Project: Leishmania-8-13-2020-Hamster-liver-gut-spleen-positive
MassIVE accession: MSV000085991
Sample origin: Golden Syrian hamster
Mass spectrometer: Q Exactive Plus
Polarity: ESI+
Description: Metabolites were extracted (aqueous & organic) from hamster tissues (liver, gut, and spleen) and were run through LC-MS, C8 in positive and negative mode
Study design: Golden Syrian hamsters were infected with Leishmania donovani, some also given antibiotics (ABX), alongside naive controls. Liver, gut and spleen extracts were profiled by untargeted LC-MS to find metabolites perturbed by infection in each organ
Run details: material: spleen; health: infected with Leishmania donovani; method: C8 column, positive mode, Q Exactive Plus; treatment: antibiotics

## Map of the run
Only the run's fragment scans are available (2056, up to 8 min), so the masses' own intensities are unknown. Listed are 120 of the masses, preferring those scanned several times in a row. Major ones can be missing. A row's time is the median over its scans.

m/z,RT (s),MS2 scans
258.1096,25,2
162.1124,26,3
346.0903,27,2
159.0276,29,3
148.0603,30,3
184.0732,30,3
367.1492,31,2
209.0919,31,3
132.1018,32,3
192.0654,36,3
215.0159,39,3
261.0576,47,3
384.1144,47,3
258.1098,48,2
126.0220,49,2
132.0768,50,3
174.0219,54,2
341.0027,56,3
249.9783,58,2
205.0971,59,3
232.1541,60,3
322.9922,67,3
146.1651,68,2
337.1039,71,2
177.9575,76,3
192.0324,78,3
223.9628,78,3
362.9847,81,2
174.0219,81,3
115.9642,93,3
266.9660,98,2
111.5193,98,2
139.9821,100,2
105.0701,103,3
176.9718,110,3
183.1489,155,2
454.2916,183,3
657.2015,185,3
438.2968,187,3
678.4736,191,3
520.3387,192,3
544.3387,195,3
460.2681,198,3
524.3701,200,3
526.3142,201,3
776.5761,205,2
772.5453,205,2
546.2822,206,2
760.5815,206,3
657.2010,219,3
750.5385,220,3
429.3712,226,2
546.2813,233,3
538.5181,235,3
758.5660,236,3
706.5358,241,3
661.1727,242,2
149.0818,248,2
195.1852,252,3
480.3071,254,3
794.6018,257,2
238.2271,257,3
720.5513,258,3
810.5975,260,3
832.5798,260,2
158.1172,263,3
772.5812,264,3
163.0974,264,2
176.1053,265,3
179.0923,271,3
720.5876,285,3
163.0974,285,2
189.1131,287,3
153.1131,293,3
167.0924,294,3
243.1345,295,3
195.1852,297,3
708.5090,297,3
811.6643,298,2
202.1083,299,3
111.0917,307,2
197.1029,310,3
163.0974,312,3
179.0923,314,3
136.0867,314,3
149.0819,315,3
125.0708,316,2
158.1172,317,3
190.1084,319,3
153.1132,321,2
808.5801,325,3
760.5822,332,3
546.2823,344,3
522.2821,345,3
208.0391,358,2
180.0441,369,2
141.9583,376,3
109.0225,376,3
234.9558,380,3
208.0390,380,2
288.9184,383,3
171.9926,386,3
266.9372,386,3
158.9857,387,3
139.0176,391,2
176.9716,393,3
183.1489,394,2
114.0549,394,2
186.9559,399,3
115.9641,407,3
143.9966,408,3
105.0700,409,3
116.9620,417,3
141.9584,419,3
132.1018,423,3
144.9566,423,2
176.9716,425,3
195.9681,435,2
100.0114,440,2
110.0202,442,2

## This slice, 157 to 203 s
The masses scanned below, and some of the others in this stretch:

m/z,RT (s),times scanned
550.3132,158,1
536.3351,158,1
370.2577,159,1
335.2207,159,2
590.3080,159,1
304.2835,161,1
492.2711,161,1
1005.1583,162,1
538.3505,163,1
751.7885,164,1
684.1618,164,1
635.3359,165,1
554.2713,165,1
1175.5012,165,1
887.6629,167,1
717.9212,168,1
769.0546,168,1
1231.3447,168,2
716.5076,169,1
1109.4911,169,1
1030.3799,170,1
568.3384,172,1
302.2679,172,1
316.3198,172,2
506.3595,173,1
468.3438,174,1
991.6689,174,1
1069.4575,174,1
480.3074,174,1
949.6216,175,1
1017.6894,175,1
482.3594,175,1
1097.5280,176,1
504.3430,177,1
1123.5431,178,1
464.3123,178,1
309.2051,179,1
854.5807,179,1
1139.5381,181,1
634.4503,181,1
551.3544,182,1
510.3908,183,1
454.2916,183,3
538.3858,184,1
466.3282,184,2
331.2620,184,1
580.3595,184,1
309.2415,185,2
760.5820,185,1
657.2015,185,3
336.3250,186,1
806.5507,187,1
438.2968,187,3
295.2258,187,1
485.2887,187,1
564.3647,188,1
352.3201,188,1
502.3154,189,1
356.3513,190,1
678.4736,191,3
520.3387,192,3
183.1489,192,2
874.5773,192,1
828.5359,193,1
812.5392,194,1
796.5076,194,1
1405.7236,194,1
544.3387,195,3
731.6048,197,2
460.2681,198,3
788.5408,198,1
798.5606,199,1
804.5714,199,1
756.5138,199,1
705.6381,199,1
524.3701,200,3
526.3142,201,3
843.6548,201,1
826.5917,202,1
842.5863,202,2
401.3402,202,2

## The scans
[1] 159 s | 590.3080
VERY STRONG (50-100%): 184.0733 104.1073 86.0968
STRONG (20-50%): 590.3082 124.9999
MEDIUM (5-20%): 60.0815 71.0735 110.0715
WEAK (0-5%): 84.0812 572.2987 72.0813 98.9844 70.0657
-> Best ion formula, uncertain: C28H49NO10P+.
Annotated peaks: 590.3082: precursor; 572.2987: C28H47NO9P+ loss of H2O; 184.0733: C5H15NO4P+; 124.9999: C2H6O4P+; 104.1073: C5H14NO+; 86.0968: C5H12N+; 84.0812: C5H10N+; 60.0815: C3H10N+

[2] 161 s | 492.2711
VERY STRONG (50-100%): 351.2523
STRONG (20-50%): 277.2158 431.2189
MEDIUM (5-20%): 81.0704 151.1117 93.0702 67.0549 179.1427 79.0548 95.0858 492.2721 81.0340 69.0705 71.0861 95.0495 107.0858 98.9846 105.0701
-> Best ion formula, uncertain: C23H43NO8P+. Class: Glycerophospholipids.
Annotated peaks: 492.2721: precursor; 431.2189: C21H36O7P+ loss of C2H7NO; 351.2523: C21H35O4+ loss of C2H8NO4P; 277.2158: C18H29O2+; 179.1427: C12H19O+; 151.1117: C10H15O+; 107.0858: C8H11+; 105.0701: C8H9+; 98.9846: H4O4P+; 95.0858: C7H11+; 95.0495: C6H7O+; 93.0702: C7H9+; 81.0704: C6H9+; 81.0340: C5H5O+; 79.0548: C6H7+; 71.0861: C5H11+; 69.0705: C5H9+; 67.0549: C5H7+

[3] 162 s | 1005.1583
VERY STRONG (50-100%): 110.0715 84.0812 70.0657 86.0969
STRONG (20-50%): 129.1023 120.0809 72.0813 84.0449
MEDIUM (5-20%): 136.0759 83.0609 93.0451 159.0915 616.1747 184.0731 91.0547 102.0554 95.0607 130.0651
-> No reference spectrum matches. No confident formula. Small ions: 159.0915 C10H11N2+, 130.0651 C9H8N+, 120.0809 C8H10N+, 110.0715 C5H8N3+, 102.0554 C4H8NO2+, 95.0607 C5H7N2+, 93.0451 C5H5N2+, 91.0547 C7H7+, 86.0969 C5H12N+, 84.0812 C5H10N+, 84.0449 C4H6NO+, 83.0609 C4H7N2+, 72.0813 C4H10N+, 70.0657 C4H8N+.

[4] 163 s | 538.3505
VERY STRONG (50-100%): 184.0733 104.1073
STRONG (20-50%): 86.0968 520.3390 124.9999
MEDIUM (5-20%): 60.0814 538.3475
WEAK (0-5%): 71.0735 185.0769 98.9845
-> Probably LPC 18:1;O, C26H52NO8P, as [M+H]+.
Annotated peaks: 538.3475: precursor; 520.3390: C26H51NO7P+ loss of H2O; 184.0733: C5H15NO4P+; 124.9999: C2H6O4P+; 104.1073: C5H14NO+; 86.0968: C5H12N+; 60.0814: C3H10N+

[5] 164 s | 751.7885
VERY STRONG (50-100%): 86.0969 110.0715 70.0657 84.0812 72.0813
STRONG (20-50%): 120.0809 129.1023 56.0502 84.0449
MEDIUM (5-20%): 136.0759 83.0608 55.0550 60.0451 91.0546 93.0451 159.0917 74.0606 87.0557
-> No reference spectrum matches. No confident formula. Small ions: 159.0917 C10H11N2+, 120.0809 C8H10N+, 110.0715 C5H8N3+, 93.0451 C5H5N2+, 91.0546 C7H7+, 87.0557 C3H7N2O+, 86.0969 C5H12N+, 84.0812 C5H10N+, 84.0449 C4H6NO+, 83.0608 C4H7N2+, 74.0606 C3H8NO+, 72.0813 C4H10N+, 70.0657 C4H8N+, 60.0451 C2H6NO+, 56.0502 C3H6N+, 55.0550 C4H7+.

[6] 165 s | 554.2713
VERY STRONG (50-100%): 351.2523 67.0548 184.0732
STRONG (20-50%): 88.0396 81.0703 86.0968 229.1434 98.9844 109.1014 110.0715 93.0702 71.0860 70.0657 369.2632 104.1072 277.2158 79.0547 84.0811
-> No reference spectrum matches. Candidate ion formulas, none certain: C29H41NNaO8+ 0.08. Small ions: 110.0715 C5H8N3+, 109.1014 C8H13+, 104.1072 C5H14NO+, 93.0702 C7H9+, 88.0396 C3H6NO2+, 86.0968 C5H12N+, 84.0811 C5H10N+, 81.0703 C6H9+, 79.0547 C6H7+, 71.0860 C5H11+, 70.0657 C4H8N+, 67.0548 C5H7+.

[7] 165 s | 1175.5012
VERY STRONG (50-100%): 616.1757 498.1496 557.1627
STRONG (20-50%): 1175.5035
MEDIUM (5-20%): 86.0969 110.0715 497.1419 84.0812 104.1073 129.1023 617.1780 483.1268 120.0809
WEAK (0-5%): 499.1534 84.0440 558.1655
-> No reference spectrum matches. No confident formula. Small ions: 120.0809 C8H10N+, 110.0715 C5H8N3+, 104.1073 C5H14NO+, 86.0969 C5H12N+, 84.0812 C5H10N+.

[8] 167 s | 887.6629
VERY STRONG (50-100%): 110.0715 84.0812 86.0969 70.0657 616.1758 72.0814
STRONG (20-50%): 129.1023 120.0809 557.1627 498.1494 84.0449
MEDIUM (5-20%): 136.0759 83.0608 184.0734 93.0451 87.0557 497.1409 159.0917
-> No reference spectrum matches. No confident formula. Small ions: 159.0917 C10H11N2+, 120.0809 C8H10N+, 110.0715 C5H8N3+, 93.0451 C5H5N2+, 87.0557 C3H7N2O+, 86.0969 C5H12N+, 84.0812 C5H10N+, 84.0449 C4H6NO+, 83.0608 C4H7N2+, 72.0814 C4H10N+, 70.0657 C4H8N+.

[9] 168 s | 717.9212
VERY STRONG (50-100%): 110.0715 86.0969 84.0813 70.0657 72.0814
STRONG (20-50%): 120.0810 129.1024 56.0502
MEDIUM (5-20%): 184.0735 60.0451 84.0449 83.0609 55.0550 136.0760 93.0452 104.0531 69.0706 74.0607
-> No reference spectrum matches. No confident formula. Small ions: 120.0810 C8H10N+, 110.0715 C5H8N3+, 93.0452 C5H5N2+, 86.0969 C5H12N+, 84.0813 C5H10N+, 84.0449 C4H6NO+, 83.0609 C4H7N2+, 74.0607 C3H8NO+, 72.0814 C4H10N+, 70.0657 C4H8N+, 69.0706 C5H9+, 60.0451 C2H6NO+, 56.0502 C3H6N+, 55.0550 C4H7+.

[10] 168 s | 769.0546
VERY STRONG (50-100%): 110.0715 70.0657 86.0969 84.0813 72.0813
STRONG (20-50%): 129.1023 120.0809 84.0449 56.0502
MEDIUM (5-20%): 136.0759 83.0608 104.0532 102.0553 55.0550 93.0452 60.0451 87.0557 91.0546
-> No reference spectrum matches. No confident formula. Small ions: 120.0809 C8H10N+, 110.0715 C5H8N3+, 102.0553 C4H8NO2+, 93.0452 C5H5N2+, 91.0546 C7H7+, 87.0557 C3H7N2O+, 86.0969 C5H12N+, 84.0813 C5H10N+, 84.0449 C4H6NO+, 83.0608 C4H7N2+, 72.0813 C4H10N+, 70.0657 C4H8N+, 60.0451 C2H6NO+, 56.0502 C3H6N+, 55.0550 C4H7+.

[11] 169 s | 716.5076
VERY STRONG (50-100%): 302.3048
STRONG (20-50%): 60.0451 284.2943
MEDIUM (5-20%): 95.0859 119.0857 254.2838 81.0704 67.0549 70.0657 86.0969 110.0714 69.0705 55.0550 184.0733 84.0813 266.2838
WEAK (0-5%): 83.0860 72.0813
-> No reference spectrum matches. Candidate ion formulas, none certain: C42H70NO8+ 0.81. The first would be C42H69NO8 as [M+H]+. Under C42H70NO8+: peaks explained: 302.3048 C18H40NO2+, 284.2943 C18H38NO+, 266.2838 C18H36N+, 254.2838 C17H36N+, 119.0857 C9H11+, 95.0859 C7H11+, 86.0969 C5H12N+, 84.0813 C5H10N+, 83.0860 C6H11+, 81.0704 C6H9+, 72.0813 C4H10N+, 70.0657 C4H8N+, 69.0705 C5H9+, 67.0549 C5H7+, 60.0451 C2H6NO+, 55.0550 C4H7+.

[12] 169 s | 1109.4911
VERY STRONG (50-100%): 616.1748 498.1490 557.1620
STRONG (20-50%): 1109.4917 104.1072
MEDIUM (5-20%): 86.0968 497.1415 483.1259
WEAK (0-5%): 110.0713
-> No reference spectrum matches. No confident formula. Small ions: 104.1072 C5H14NO+, 86.0968 C5H12N+.

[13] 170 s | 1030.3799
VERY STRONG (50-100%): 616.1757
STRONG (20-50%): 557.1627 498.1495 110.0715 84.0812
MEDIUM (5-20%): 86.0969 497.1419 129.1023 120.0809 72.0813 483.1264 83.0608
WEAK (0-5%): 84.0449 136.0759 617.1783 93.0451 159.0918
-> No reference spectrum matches. No confident formula. Small ions: 120.0809 C8H10N+, 110.0715 C5H8N3+, 86.0969 C5H12N+, 84.0812 C5H10N+, 83.0608 C4H7N2+, 72.0813 C4H10N+.

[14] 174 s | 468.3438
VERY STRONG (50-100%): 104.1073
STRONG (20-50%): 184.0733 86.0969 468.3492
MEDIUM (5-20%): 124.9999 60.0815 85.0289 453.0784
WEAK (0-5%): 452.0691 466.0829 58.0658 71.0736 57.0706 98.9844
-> Probably LPC O-15:0, C23H50NO6P, as [M+H]+.
Annotated peaks: 468.3492: precursor; 184.0733: C5H15NO4P+; 124.9999: C2H6O4P+; 104.1073: C5H14NO+; 86.0969: C5H12N+; 85.0289: C4H5O2+; 60.0815: C3H10N+; 58.0658: C3H8N+; 57.0706: C4H9+

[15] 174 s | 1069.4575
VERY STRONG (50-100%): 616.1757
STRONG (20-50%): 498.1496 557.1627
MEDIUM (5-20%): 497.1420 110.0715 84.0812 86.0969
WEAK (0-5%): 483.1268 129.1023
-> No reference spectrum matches. No confident formula. Small ions: 110.0715 C5H8N3+, 86.0969 C5H12N+, 84.0812 C5H10N+.

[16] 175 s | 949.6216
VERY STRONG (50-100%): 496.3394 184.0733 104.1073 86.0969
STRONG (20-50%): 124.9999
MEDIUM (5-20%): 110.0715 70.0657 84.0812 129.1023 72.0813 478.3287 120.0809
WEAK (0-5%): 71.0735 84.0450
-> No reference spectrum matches. No confident formula. Small ions: 120.0809 C8H10N+, 110.0715 C5H8N3+, 104.1073 C5H14NO+, 86.0969 C5H12N+, 84.0812 C5H10N+, 72.0813 C4H10N+, 70.0657 C4H8N+.

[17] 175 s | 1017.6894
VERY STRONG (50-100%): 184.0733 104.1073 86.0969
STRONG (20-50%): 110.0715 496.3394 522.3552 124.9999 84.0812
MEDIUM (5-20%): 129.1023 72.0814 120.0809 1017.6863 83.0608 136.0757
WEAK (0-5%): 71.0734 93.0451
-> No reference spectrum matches. No confident formula. Small ions: 120.0809 C8H10N+, 110.0715 C5H8N3+, 104.1073 C5H14NO+, 86.0969 C5H12N+, 84.0812 C5H10N+, 83.0608 C4H7N2+, 72.0814 C4H10N+.

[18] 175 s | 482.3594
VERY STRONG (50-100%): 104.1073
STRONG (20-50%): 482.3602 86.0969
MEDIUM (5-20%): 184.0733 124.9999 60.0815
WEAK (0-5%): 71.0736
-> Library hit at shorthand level: LPC O-16:0 | C24H52NO6P | [M+H]+.
Annotated peaks: 482.3602: precursor; 184.0733: C5H15NO4P+; 124.9999: C2H6O4P+; 104.1073: C5H14NO+; 86.0969: C5H12N+; 60.0815: C3H10N+

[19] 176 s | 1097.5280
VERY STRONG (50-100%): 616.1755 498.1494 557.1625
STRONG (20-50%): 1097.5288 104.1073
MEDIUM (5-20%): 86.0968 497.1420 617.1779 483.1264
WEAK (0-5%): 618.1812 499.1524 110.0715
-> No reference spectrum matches. No confident formula. Small ions: 104.1073 C5H14NO+, 86.0968 C5H12N+.

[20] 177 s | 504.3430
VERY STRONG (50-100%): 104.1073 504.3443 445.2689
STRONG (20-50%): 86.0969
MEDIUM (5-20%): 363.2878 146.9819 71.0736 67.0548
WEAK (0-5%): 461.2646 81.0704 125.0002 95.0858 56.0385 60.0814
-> Appears at about the same time as scan 18, and together they fit one molecule, C24H52NO6P, as [M+H]+ there and [M+Na]+ here. A weak lead: LPC O-16:0, C24H52NO6P, [M+Na]+. Another ion of the same compound would help confirm this.
Annotated peaks: 504.3443: precursor; 445.2689: C21H43NaO6P+ loss of C3H9N; 146.9819: C2H5NaO4P+; 104.1073: C5H14NO+; 86.0969: C5H12N+; 67.0548: C5H7+

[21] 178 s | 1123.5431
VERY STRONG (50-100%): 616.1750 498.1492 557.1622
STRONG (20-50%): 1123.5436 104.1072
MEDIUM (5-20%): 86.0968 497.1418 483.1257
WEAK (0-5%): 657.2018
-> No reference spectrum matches. No confident formula. Small ions: 104.1072 C5H14NO+, 86.0968 C5H12N+.

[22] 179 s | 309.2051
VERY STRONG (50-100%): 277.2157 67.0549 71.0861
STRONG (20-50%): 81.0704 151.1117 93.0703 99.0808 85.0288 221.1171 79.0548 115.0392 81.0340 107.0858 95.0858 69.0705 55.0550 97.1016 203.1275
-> Ion formula C18H29O4+; adduct and structure open.
Annotated peaks: 221.1171: C13H17O3+ loss of C5H12O; 203.1275: C10H19O4+ loss of C8H10; 151.1117: C10H15O+ loss of C8H14O3; 115.0392: C5H7O3+ loss of C13H22O; 107.0858: C8H11+; 99.0808: C6H11O+; 97.1016: C7H13+; 95.0858: C7H11+; 93.0703: C7H9+; 85.0288: C4H5O2+; 81.0704: C6H9+; 81.0340: C5H5O+; 79.0548: C6H7+; 71.0861: C5H11+; 69.0705: C5H9+; 67.0549: C5H7+; 55.0550: C4H7+

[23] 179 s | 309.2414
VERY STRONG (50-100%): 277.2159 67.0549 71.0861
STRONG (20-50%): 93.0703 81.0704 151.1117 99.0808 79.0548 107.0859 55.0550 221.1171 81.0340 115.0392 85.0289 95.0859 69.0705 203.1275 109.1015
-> A weak lead: FA 18:3;O methyl ester, C19H32O3, [M+H]+.
Annotated peaks: 277.2159: C18H29O2+ loss of CH4O; 151.1117: C10H15O+ loss of C9H18O2; 115.0392: C5H7O3+ loss of C14H26; 109.1015: C8H13+; 107.0859: C8H11+; 99.0808: C6H11O+; 95.0859: C7H11+; 93.0703: C7H9+; 85.0289: C4H5O2+; 81.0704: C6H9+; 81.0340: C5H5O+; 79.0548: C6H7+; 71.0861: C5H11+; 69.0705: C5H9+; 67.0549: C5H7+; 55.0550: C4H7+

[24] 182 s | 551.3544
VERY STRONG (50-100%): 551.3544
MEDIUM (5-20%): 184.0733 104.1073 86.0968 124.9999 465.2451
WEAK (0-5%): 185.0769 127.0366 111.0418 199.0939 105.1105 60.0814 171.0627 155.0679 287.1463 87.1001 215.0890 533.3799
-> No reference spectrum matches. No confident formula. Small ions: 104.1073 C5H14NO+, 86.0968 C5H12N+, 60.0814 C3H10N+.

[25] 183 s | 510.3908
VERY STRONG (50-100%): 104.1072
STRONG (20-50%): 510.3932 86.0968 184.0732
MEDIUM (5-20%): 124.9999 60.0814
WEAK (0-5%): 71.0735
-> Likely formula C26H56NO6P ([M+H]+, ion C26H57NO6P+). Class: Glycerophospholipids.
Annotated peaks: 510.3932: precursor; 184.0732: C5H15NO4P+; 124.9999: C2H6O4P+; 104.1072: C5H14NO+; 86.0968: C5H12N+; 60.0814: C3H10N+

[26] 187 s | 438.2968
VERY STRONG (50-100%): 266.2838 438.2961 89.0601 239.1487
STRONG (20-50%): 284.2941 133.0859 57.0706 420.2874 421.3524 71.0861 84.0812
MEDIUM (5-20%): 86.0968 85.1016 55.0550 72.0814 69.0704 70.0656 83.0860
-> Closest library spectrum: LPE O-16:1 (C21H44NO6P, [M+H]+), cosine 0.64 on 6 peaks; too weak to name it. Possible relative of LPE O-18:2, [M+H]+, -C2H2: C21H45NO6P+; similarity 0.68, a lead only. Candidate ion formulas, none certain: C21H45NO6P+ 0.83; C23H40N3O5+ 0.10. The first would be C21H44NO6P as [M+H]+. Under C21H45NO6P+: assigned ions: 420.2874 C21H43NO5P+, 284.2941 C18H38NO+, 266.2838 C18H36N+, 86.0968 C5H12N+, 85.1016 C6H13+, 84.0812 C5H10N+, 83.0860 C6H11+, 72.0814 C4H10N+, 71.0861 C5H11+, 70.0656 C4H8N+, 69.0704 C5H9+, 57.0706 C4H9+, 55.0550 C4H7+. Precursor loses H2O to 420.2874.

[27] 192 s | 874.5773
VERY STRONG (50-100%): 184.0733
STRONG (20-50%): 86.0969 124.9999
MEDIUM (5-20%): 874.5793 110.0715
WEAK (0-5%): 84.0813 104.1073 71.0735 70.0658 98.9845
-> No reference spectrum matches. No confident formula. Small ions: 110.0715 C5H8N3+, 86.0969 C5H12N+.

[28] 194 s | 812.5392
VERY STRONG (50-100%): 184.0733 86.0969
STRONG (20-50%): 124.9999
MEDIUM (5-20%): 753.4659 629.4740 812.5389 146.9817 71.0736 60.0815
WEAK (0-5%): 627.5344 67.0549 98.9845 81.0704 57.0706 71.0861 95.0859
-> Likely formula C44H78NO10P ([M+H]+, ion C44H79NO10P+).
Annotated peaks: 812.5389: precursor; 627.5344: C41H71O4+ loss of C3H8NO6P; 184.0733: C5H15NO4P+; 124.9999: C2H6O4P+; 98.9845: H4O4P+; 86.0969: C5H12N+; 67.0549: C5H7+; 60.0815: C3H10N+

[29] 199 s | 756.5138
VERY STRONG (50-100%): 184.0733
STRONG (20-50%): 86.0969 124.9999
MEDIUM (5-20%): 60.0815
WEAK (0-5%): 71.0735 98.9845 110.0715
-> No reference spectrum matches. No confident formula. Small ions: 86.0969 C5H12N+, 60.0815 C3H10N+.

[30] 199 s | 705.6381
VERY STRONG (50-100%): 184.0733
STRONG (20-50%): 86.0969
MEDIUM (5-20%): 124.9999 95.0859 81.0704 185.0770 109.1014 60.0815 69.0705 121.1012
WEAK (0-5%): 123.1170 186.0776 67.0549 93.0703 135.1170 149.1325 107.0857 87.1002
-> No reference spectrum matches. No confident formula. Small ions: 121.1012 C9H13+, 109.1014 C8H13+, 95.0859 C7H11+, 86.0969 C5H12N+, 81.0704 C6H9+, 69.0705 C5H9+, 60.0815 C3H10N+.

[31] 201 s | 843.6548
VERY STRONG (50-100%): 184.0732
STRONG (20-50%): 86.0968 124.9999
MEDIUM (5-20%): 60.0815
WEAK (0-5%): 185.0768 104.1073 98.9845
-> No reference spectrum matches. No confident formula. Small ions: 86.0968 C5H12N+, 60.0815 C3H10N+.

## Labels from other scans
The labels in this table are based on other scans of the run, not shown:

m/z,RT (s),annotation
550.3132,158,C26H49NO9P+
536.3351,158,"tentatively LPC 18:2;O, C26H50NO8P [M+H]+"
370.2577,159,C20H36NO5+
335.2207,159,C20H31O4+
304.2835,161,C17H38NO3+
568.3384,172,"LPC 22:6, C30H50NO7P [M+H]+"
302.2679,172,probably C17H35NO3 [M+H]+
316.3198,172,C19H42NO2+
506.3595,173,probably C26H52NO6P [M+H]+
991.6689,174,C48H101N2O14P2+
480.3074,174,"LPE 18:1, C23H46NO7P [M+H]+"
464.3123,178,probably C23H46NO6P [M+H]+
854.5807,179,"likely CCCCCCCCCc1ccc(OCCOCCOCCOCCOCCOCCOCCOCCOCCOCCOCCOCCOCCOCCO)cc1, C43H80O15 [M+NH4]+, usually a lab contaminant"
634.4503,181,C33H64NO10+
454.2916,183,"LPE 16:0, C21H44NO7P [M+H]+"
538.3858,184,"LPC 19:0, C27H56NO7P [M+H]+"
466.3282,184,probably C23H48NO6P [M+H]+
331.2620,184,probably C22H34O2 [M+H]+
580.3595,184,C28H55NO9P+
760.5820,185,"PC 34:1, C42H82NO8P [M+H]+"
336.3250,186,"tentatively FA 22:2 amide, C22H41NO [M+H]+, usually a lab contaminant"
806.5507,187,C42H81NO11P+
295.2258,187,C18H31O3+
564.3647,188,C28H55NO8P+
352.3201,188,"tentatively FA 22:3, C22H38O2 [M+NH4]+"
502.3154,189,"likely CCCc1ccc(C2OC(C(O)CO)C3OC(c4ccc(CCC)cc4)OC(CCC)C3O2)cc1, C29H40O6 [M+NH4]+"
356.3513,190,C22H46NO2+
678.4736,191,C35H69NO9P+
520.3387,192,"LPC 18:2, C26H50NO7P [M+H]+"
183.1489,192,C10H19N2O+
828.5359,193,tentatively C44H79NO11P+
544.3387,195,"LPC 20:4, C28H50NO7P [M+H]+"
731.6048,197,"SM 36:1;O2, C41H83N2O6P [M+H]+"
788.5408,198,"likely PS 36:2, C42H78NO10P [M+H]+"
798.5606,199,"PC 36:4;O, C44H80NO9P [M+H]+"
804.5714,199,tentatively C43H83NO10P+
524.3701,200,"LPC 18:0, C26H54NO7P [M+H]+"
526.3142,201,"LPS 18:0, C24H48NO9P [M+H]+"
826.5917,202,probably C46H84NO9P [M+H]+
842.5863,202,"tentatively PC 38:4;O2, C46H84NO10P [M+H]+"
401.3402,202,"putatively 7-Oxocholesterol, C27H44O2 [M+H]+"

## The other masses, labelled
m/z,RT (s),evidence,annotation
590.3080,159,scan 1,tentatively C28H49NO10P+
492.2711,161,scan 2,tentatively C23H43NO8P+
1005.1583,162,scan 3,not assigned
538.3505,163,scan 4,"likely LPC 18:1;O, C26H52NO8P [M+H]+"
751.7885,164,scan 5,not assigned
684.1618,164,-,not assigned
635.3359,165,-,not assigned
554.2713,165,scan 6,not assigned
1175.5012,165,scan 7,not assigned
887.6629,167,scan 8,not assigned
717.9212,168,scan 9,not assigned
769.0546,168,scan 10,not assigned
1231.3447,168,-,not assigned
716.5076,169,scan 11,not assigned
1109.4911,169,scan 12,not assigned
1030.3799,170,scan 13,not assigned
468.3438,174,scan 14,"likely LPC O-15:0, C23H50NO6P [M+H]+"
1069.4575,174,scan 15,not assigned
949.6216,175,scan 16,not assigned
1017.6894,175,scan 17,not assigned
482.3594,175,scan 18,"putatively LPC O-16:0, C24H52NO6P [M+H]+"
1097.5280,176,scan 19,not assigned
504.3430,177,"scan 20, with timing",probably [M+Na]+ of the molecule that gives 482.3594 (putatively LPC O-16:0)
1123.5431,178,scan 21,not assigned
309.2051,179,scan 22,C18H29O4+
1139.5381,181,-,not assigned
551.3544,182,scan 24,not assigned
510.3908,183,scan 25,probably C26H56NO6P [M+H]+
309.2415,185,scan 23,"tentatively FA 18:3;O methyl ester, C19H32O3 [M+H]+"
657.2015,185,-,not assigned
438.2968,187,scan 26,not assigned
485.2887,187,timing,probably [M+H]+ of the molecule that gives 502.3154 (C29H40O6)
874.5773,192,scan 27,not assigned
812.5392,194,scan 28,probably C44H78NO10P [M+H]+
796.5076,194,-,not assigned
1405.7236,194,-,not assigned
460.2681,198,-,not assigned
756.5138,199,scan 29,not assigned
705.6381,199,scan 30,not assigned
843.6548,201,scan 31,not assigned

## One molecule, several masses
- At 175 s, 2 masses probably come from one molecule, putatively LPC O-16:0 (C24H52NO6P): 482.3594 [M+H]+ and 504.3430 [M+Na]+.
- At 189 s, 2 masses probably come from one molecule, likely CCCc1ccc(C2OC(C(O)CO)C3OC(c4ccc(CCC)cc4)OC(CCC)C3O2)cc1 (C29H40O6): 502.3154 [M+NH4]+ and 485.2887 [M+H]+.